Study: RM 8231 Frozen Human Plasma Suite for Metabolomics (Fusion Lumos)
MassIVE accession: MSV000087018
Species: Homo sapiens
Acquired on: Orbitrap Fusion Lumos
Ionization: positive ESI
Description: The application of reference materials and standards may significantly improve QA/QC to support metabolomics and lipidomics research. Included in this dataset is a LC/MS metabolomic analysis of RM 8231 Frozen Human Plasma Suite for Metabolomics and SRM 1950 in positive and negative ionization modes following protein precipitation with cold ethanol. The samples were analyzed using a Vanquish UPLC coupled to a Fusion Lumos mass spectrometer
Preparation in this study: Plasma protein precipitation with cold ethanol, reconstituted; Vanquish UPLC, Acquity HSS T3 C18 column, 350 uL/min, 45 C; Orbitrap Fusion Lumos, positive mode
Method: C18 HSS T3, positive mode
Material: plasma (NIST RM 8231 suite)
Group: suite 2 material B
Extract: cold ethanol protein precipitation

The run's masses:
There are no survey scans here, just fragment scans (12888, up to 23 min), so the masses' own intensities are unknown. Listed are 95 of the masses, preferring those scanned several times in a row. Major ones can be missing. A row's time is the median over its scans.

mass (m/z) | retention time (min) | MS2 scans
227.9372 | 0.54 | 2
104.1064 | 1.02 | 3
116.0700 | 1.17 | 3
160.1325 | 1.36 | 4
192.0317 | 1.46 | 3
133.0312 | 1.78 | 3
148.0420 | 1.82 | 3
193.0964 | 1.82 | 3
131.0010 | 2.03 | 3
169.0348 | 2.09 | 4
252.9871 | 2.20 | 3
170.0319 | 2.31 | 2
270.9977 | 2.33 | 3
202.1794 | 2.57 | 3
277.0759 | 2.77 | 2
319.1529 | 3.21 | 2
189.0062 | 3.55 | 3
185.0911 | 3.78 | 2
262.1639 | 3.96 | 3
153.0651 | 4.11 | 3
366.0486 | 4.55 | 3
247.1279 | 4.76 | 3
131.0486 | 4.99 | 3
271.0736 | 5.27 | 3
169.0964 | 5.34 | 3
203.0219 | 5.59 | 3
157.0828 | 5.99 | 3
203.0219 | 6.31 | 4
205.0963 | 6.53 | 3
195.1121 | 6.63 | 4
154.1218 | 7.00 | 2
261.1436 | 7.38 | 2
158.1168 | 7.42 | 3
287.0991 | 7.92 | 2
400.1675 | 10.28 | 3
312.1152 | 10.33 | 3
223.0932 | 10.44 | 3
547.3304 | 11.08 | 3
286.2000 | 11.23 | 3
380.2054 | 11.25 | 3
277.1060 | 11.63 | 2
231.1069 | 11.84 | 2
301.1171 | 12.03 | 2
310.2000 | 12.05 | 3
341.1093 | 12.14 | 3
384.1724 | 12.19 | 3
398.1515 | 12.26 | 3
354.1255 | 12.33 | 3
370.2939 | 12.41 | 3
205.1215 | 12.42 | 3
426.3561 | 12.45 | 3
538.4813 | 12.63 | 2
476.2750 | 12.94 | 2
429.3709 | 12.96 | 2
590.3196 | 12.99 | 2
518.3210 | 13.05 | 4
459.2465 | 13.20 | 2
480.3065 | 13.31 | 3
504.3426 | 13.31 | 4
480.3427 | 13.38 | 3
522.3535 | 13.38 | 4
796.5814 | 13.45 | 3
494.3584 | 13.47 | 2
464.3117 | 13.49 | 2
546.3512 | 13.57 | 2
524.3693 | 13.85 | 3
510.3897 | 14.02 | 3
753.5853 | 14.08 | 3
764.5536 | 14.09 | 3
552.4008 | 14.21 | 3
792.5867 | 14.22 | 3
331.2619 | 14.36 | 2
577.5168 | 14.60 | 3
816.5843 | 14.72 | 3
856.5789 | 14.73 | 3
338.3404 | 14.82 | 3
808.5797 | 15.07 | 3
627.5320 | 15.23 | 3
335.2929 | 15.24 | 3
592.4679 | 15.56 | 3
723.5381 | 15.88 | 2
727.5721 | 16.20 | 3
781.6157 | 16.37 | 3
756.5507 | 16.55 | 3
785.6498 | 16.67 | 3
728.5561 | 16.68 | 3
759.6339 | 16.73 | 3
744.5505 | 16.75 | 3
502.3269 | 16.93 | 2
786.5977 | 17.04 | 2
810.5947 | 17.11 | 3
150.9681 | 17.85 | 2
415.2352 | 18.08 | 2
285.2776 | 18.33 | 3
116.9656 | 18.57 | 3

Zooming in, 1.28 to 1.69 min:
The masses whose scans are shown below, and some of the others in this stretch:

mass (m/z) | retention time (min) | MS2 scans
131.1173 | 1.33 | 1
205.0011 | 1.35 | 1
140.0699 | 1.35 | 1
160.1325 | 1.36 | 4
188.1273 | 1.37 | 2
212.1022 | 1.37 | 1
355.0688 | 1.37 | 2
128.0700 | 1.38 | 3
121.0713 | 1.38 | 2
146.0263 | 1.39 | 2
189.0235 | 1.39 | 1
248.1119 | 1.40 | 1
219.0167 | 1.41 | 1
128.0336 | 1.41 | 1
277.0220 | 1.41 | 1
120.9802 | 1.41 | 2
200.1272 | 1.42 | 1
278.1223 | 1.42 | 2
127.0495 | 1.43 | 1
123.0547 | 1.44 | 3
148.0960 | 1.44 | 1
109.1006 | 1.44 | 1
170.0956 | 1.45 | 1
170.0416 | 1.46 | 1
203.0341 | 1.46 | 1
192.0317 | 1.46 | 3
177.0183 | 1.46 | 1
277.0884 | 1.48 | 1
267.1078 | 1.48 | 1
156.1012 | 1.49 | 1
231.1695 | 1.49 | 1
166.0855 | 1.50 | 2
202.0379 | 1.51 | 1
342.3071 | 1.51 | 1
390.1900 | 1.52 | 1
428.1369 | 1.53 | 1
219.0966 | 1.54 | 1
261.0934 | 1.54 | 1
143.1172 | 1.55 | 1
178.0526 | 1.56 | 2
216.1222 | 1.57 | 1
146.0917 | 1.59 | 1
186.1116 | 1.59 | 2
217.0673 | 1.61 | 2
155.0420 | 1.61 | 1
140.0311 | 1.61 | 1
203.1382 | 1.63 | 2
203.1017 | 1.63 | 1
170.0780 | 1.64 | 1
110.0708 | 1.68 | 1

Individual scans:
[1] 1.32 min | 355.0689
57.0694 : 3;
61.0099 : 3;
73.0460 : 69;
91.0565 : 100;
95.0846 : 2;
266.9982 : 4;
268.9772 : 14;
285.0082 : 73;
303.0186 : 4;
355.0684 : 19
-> Reads as siloxane background ion.

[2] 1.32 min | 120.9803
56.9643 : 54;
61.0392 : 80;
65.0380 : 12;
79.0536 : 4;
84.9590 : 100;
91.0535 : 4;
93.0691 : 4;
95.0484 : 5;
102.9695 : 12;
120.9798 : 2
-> Reads as calcium adduct ion (CaCH5O4+).

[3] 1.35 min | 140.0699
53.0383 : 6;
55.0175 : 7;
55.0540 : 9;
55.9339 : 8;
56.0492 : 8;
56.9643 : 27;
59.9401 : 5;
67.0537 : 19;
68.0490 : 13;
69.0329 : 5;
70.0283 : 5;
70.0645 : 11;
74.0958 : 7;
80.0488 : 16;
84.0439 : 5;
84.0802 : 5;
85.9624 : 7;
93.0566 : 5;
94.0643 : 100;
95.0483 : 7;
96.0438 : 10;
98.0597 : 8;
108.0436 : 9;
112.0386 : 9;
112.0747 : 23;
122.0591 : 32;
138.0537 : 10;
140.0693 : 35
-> The ion is C7H10NO2+.
Structure candidates, most likely first:
- deferiprone, Cc1c(O)c(=O)ccn1C as [M+H]+ 7%
- 5-(hydroxymethyl)-1-methylpyrrole-2-carbaldehyde, Cn1c(C=O)ccc1CO as [M+H]+ 6%
- 1,4-dimethylpyridin-1-ium-2,3-diol, Cc1cc[n+](C)c(O)c1O as [M+H]+ 3%
- other 84%

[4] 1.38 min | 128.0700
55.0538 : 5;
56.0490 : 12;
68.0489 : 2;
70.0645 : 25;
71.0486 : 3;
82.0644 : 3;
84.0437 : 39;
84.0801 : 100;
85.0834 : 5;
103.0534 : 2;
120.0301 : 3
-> Mass differences fit CO2 to 84.0801. Tentative composition C6H10NO2+.

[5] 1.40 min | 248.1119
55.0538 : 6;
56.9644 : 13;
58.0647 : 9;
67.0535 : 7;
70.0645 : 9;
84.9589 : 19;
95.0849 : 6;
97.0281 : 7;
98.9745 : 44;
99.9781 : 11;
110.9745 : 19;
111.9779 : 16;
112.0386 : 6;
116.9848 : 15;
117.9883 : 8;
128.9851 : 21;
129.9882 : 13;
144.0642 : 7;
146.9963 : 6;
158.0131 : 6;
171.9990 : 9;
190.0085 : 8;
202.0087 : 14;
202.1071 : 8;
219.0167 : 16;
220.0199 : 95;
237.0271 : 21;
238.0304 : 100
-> Fragments: 144.0642 C6H10NO3+, 70.0645 C4H8N+, 58.0647 C3H8N+. Tentative composition C10H18NO6+. Some main peaks are unassigned, so the spectrum may be mixed.

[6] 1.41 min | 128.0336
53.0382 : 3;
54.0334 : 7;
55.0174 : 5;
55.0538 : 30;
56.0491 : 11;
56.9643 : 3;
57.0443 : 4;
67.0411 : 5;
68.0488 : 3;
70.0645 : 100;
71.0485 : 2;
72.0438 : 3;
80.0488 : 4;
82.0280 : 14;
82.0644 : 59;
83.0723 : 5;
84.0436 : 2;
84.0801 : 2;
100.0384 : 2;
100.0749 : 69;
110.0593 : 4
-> Mass differences fit CH2O2 to 82.0280. Tentative composition C5H6NO3+. This spectrum alone may not be enough to confirm it. Some main peaks are unassigned, so the spectrum may be mixed.

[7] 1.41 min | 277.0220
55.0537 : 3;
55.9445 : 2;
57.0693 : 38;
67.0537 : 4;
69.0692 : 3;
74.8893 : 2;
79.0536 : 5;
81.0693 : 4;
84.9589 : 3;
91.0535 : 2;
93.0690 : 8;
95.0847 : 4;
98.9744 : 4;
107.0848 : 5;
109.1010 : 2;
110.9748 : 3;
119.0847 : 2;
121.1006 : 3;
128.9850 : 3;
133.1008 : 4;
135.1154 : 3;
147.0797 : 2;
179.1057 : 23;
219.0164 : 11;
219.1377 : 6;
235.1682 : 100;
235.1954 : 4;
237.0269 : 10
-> Fragments with one fitting formula: 57.0693 C4H9+. No confident formula. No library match.

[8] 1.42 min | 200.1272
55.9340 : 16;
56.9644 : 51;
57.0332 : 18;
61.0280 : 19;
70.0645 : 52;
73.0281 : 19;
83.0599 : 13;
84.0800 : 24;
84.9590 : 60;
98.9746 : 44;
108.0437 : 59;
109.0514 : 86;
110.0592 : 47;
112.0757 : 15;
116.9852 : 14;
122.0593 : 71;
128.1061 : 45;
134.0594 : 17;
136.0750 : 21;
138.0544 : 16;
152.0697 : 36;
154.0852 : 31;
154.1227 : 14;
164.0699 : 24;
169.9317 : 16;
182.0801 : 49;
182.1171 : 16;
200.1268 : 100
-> Fragment formulas: 122.0593 C7H8NO+, 110.0592 C6H8NO+, 108.0437 C6H6NO+, 70.0645 C4H8N+. The ion is C10H18NO3+.

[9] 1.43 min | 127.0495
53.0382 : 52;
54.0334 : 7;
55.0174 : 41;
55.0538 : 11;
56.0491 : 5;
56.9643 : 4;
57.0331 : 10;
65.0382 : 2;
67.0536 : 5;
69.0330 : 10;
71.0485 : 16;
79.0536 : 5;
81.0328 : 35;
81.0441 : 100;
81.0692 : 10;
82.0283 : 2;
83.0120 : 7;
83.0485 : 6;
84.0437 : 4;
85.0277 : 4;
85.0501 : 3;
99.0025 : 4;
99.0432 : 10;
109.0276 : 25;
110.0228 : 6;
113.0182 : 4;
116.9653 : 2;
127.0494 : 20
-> Fragment formulas: 81.0441 C4H5N2+, 71.0485 C4H7O+, 69.0330 C4H5O+, 55.0538 C4H7+, 55.0174 C3H3O+, 53.0382 C4H5+. The ion is C5H7N2O2+.

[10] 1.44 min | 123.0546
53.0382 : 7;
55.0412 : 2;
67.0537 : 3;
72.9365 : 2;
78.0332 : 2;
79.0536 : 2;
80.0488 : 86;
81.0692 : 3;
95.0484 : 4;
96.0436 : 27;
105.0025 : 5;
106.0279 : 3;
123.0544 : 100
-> Assigned product ions: 96.0436 C5H6NO+, 80.0488 C5H6N+. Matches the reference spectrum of Nicotinamide. Formula C6H6N2O, ion [M+H]+, structure NC(=O)c1cccnc1. Alternative with the same formula: Isonicotinamide (NC(=O)c1ccncc1). Class: Pyridines and derivatives.

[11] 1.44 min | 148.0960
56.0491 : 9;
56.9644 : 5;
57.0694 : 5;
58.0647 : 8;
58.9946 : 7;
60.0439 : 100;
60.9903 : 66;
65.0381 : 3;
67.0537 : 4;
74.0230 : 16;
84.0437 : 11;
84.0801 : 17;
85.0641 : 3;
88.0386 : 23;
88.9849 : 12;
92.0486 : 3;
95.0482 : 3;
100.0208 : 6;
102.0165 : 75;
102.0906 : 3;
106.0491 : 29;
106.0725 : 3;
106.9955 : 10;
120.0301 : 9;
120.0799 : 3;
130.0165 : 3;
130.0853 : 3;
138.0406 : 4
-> Fragment formulas: 106.0491 C3H8NO3+, 60.0439 C2H6NO+. The ion is C6H14NO3+. Class: Carboxylic acids and derivatives.

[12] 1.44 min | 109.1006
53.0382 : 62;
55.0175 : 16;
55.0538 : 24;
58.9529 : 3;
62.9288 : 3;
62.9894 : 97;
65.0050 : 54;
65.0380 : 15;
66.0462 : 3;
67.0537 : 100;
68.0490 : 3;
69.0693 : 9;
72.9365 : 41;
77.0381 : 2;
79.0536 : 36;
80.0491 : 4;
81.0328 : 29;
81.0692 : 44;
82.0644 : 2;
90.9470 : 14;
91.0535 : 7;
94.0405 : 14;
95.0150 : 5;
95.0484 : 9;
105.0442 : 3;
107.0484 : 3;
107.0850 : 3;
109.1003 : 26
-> Fragment formulas: 81.0692 C6H9+, 79.0536 C6H7+, 67.0537 C5H7+, 65.0380 C5H5+, 55.0538 C4H7+, 53.0382 C4H5+. The ion is C8H13+. May be an in-source fragment.

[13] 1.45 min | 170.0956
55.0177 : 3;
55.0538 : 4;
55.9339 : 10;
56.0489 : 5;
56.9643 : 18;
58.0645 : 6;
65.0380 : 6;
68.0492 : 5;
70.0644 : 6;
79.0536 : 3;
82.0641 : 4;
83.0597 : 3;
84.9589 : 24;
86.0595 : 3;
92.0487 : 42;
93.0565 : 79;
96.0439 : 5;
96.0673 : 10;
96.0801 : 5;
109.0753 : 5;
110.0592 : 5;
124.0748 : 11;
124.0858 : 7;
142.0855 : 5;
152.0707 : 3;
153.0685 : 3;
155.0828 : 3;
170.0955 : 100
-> Fragments: 92.0487 C6H6N+, 70.0644 C4H8N+. The ion is C12H12N+.

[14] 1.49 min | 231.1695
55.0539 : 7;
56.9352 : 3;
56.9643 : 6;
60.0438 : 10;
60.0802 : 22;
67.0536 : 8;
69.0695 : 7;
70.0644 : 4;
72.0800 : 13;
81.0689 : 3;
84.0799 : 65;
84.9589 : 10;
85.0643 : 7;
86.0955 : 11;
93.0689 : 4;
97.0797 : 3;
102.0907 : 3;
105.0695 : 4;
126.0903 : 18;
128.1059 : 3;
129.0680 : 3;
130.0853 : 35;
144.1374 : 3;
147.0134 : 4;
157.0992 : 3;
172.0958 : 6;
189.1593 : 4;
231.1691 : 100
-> Fragment formulas: 130.0853 C6H12NO2+, 126.0903 C7H12NO+, 84.0799 C5H10N+, 60.0802 C3H10N+. [M]+ of C11H23N2O3, probably (5-acetamido-5-carboxypentyl)-trimethylazanium, CC(=O)NC(CCCC[N+](C)(C)C)C(=O)O. Class: Carboxylic acids and derivatives.
Structure candidates for C11H23N2O3 [M]+, most likely first:
- (5-acetamido-5-carboxypentyl)-trimethylazanium, CC(=O)NC(CCCC[N+](C)(C)C)C(=O)O 73%
- other 27%

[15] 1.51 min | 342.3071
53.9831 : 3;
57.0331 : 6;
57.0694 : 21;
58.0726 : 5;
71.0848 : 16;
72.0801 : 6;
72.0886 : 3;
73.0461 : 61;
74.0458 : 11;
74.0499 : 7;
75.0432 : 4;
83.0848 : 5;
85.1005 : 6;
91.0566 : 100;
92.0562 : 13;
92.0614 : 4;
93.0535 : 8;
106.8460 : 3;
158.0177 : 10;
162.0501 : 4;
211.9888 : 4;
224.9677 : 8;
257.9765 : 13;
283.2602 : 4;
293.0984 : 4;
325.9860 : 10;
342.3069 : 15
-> The ion is C21H41O3+. What was isolated is the M+1 isotope of that ion.

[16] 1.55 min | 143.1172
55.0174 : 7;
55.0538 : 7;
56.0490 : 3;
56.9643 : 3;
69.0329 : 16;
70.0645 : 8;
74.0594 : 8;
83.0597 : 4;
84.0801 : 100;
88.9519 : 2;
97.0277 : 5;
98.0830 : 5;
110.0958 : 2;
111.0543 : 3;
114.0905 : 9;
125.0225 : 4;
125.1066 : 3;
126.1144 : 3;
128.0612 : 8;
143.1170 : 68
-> The ion is C7H15N2O+.

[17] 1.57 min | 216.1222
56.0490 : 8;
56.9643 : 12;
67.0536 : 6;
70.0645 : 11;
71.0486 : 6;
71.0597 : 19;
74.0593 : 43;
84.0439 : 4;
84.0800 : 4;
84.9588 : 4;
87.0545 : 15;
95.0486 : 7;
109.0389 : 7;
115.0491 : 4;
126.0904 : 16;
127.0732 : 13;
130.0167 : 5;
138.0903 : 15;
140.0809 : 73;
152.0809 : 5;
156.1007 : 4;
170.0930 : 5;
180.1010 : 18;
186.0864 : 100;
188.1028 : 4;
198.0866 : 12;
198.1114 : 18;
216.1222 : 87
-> Assigned ions: 198.1114 C10H16NO3+, 180.1010 C10H14NO2+, 138.0903 C8H12NO+, 126.0904 C7H12NO+, 74.0593 C3H8NO+, 70.0645 C4H8N+. The ion is C10H18NO4+.

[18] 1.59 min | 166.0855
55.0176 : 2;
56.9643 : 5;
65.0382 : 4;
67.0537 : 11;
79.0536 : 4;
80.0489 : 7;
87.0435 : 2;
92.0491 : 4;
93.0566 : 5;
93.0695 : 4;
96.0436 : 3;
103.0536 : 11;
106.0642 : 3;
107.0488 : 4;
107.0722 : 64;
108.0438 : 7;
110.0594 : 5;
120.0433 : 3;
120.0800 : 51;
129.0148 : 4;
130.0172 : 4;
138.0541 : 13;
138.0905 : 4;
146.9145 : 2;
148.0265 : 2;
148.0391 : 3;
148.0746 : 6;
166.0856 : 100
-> Assigned product ions: 138.0541 C7H8NO2+, 120.0800 C8H10N+. Ion C9H12NO2+, likely [M+H]+ of C9H11NO2; structure open.
Structure candidates for C9H11NO2 [M+H]+, most likely first:
- 3-(1H-azepin-2-yl)propanoic acid, O=C(O)CCC1=CC=CC=CN1 6%
- 4,5-bis(ethenyl)-2,3-dihydro-1H-pyrrole-2-carboxylic acid, C=CC1=C(C=C)NC(C(=O)O)C1 4%
- (4-amino-3a,7a-dihydro-1-benzofuran-2-yl)methanol, NC1=CC=CC2OC(CO)=CC12 3%
- other 87%

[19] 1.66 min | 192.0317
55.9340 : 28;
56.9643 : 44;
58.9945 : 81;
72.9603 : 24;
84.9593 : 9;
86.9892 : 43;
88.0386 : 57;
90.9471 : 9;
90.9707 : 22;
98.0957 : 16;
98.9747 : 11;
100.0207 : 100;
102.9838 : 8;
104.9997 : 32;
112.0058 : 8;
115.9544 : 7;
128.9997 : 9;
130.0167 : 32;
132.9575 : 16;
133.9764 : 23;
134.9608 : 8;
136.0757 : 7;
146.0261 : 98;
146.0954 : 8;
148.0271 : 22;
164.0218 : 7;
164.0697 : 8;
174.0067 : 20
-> Fragments: 146.0261 C5H8NO2S+, 100.0207 C4H6NS+, 58.9945 C2H3S+. Ion C6H10NO4S+, likely [M+H]+ of C6H9NO4S; structure open. Class: Carboxylic acids and derivatives.
Structure candidates for C6H9NO4S [M+H]+, most likely first:
- 2-methyl-1,3-thiazolidine-2,4-dicarboxylic acid, CC1(C(=O)O)NC(C(=O)O)CS1 36%
- 2-(carboxymethyl)-1,3-thiazolidine-4-carboxylic acid, O=C(O)CC1NC(C(=O)O)CS1 10%
- 2-methyl-1,3-thiazolidine-2,5-dicarboxylic acid, CC1(C(=O)O)NCC(C(=O)O)S1 3%
- other 51%

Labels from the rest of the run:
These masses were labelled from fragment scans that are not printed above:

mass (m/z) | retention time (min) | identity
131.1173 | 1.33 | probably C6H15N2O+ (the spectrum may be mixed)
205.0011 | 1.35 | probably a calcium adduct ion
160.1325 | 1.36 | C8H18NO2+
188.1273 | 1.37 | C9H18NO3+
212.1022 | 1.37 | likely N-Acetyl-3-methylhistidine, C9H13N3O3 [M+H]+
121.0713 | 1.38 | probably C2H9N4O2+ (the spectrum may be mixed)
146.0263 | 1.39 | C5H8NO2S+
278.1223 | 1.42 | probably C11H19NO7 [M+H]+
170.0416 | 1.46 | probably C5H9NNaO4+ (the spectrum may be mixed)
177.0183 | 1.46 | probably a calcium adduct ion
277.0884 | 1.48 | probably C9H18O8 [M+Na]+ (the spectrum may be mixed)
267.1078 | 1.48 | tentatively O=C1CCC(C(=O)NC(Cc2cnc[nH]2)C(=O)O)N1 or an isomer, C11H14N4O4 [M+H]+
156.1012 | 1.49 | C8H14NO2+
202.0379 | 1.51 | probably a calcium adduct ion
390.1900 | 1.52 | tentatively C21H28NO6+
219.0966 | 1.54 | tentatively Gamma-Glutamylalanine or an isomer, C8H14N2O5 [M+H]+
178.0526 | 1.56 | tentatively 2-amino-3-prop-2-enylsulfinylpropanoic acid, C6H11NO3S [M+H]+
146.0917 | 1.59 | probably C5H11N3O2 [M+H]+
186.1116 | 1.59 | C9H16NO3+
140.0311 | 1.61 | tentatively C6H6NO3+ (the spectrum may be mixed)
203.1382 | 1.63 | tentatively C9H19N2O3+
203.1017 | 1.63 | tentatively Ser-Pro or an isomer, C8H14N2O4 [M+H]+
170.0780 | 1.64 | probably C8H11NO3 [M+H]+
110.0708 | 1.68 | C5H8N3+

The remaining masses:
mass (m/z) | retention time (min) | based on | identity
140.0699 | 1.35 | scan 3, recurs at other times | C7H10NO2+ (perhaps background, or a peak's tail)
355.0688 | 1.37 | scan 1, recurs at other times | probably a siloxane background ion (perhaps background, or a peak's tail)
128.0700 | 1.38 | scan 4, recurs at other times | tentatively C6H10NO2+ (perhaps background, or a peak's tail)
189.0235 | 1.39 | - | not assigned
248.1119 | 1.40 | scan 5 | tentatively C10H18NO6+ (the spectrum may be mixed)
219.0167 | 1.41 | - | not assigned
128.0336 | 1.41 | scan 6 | tentatively C5H6NO3+ (the spectrum may be mixed)
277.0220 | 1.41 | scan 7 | not assigned
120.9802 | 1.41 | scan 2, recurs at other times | probably a calcium adduct ion (perhaps background, or a peak's tail)
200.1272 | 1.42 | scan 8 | C10H18NO3+
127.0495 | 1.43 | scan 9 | C5H7N2O2+
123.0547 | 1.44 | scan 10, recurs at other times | putatively Nicotinamide or an isomer, C6H6N2O [M+H]+ (perhaps background, or a peak's tail)
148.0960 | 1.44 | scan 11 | C6H14NO3+
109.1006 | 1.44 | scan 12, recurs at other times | C8H13+ (perhaps background, or a peak's tail)
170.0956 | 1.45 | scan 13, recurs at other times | C12H12N+ (perhaps background, or a peak's tail)
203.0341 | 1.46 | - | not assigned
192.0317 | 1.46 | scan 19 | probably C6H9NO4S [M+H]+
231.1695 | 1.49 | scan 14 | likely (5-acetamido-5-carboxypentyl)-trimethylazanium, C11H23N2O3 [M]+
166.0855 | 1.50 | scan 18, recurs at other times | probably C9H11NO2 [M+H]+ (perhaps background, or a peak's tail)
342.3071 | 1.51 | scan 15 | perhaps an isotope peak of C21H41O3+
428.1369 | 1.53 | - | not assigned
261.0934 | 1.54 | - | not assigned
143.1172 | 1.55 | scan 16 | C7H15N2O+
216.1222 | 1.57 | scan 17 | C10H18NO4+
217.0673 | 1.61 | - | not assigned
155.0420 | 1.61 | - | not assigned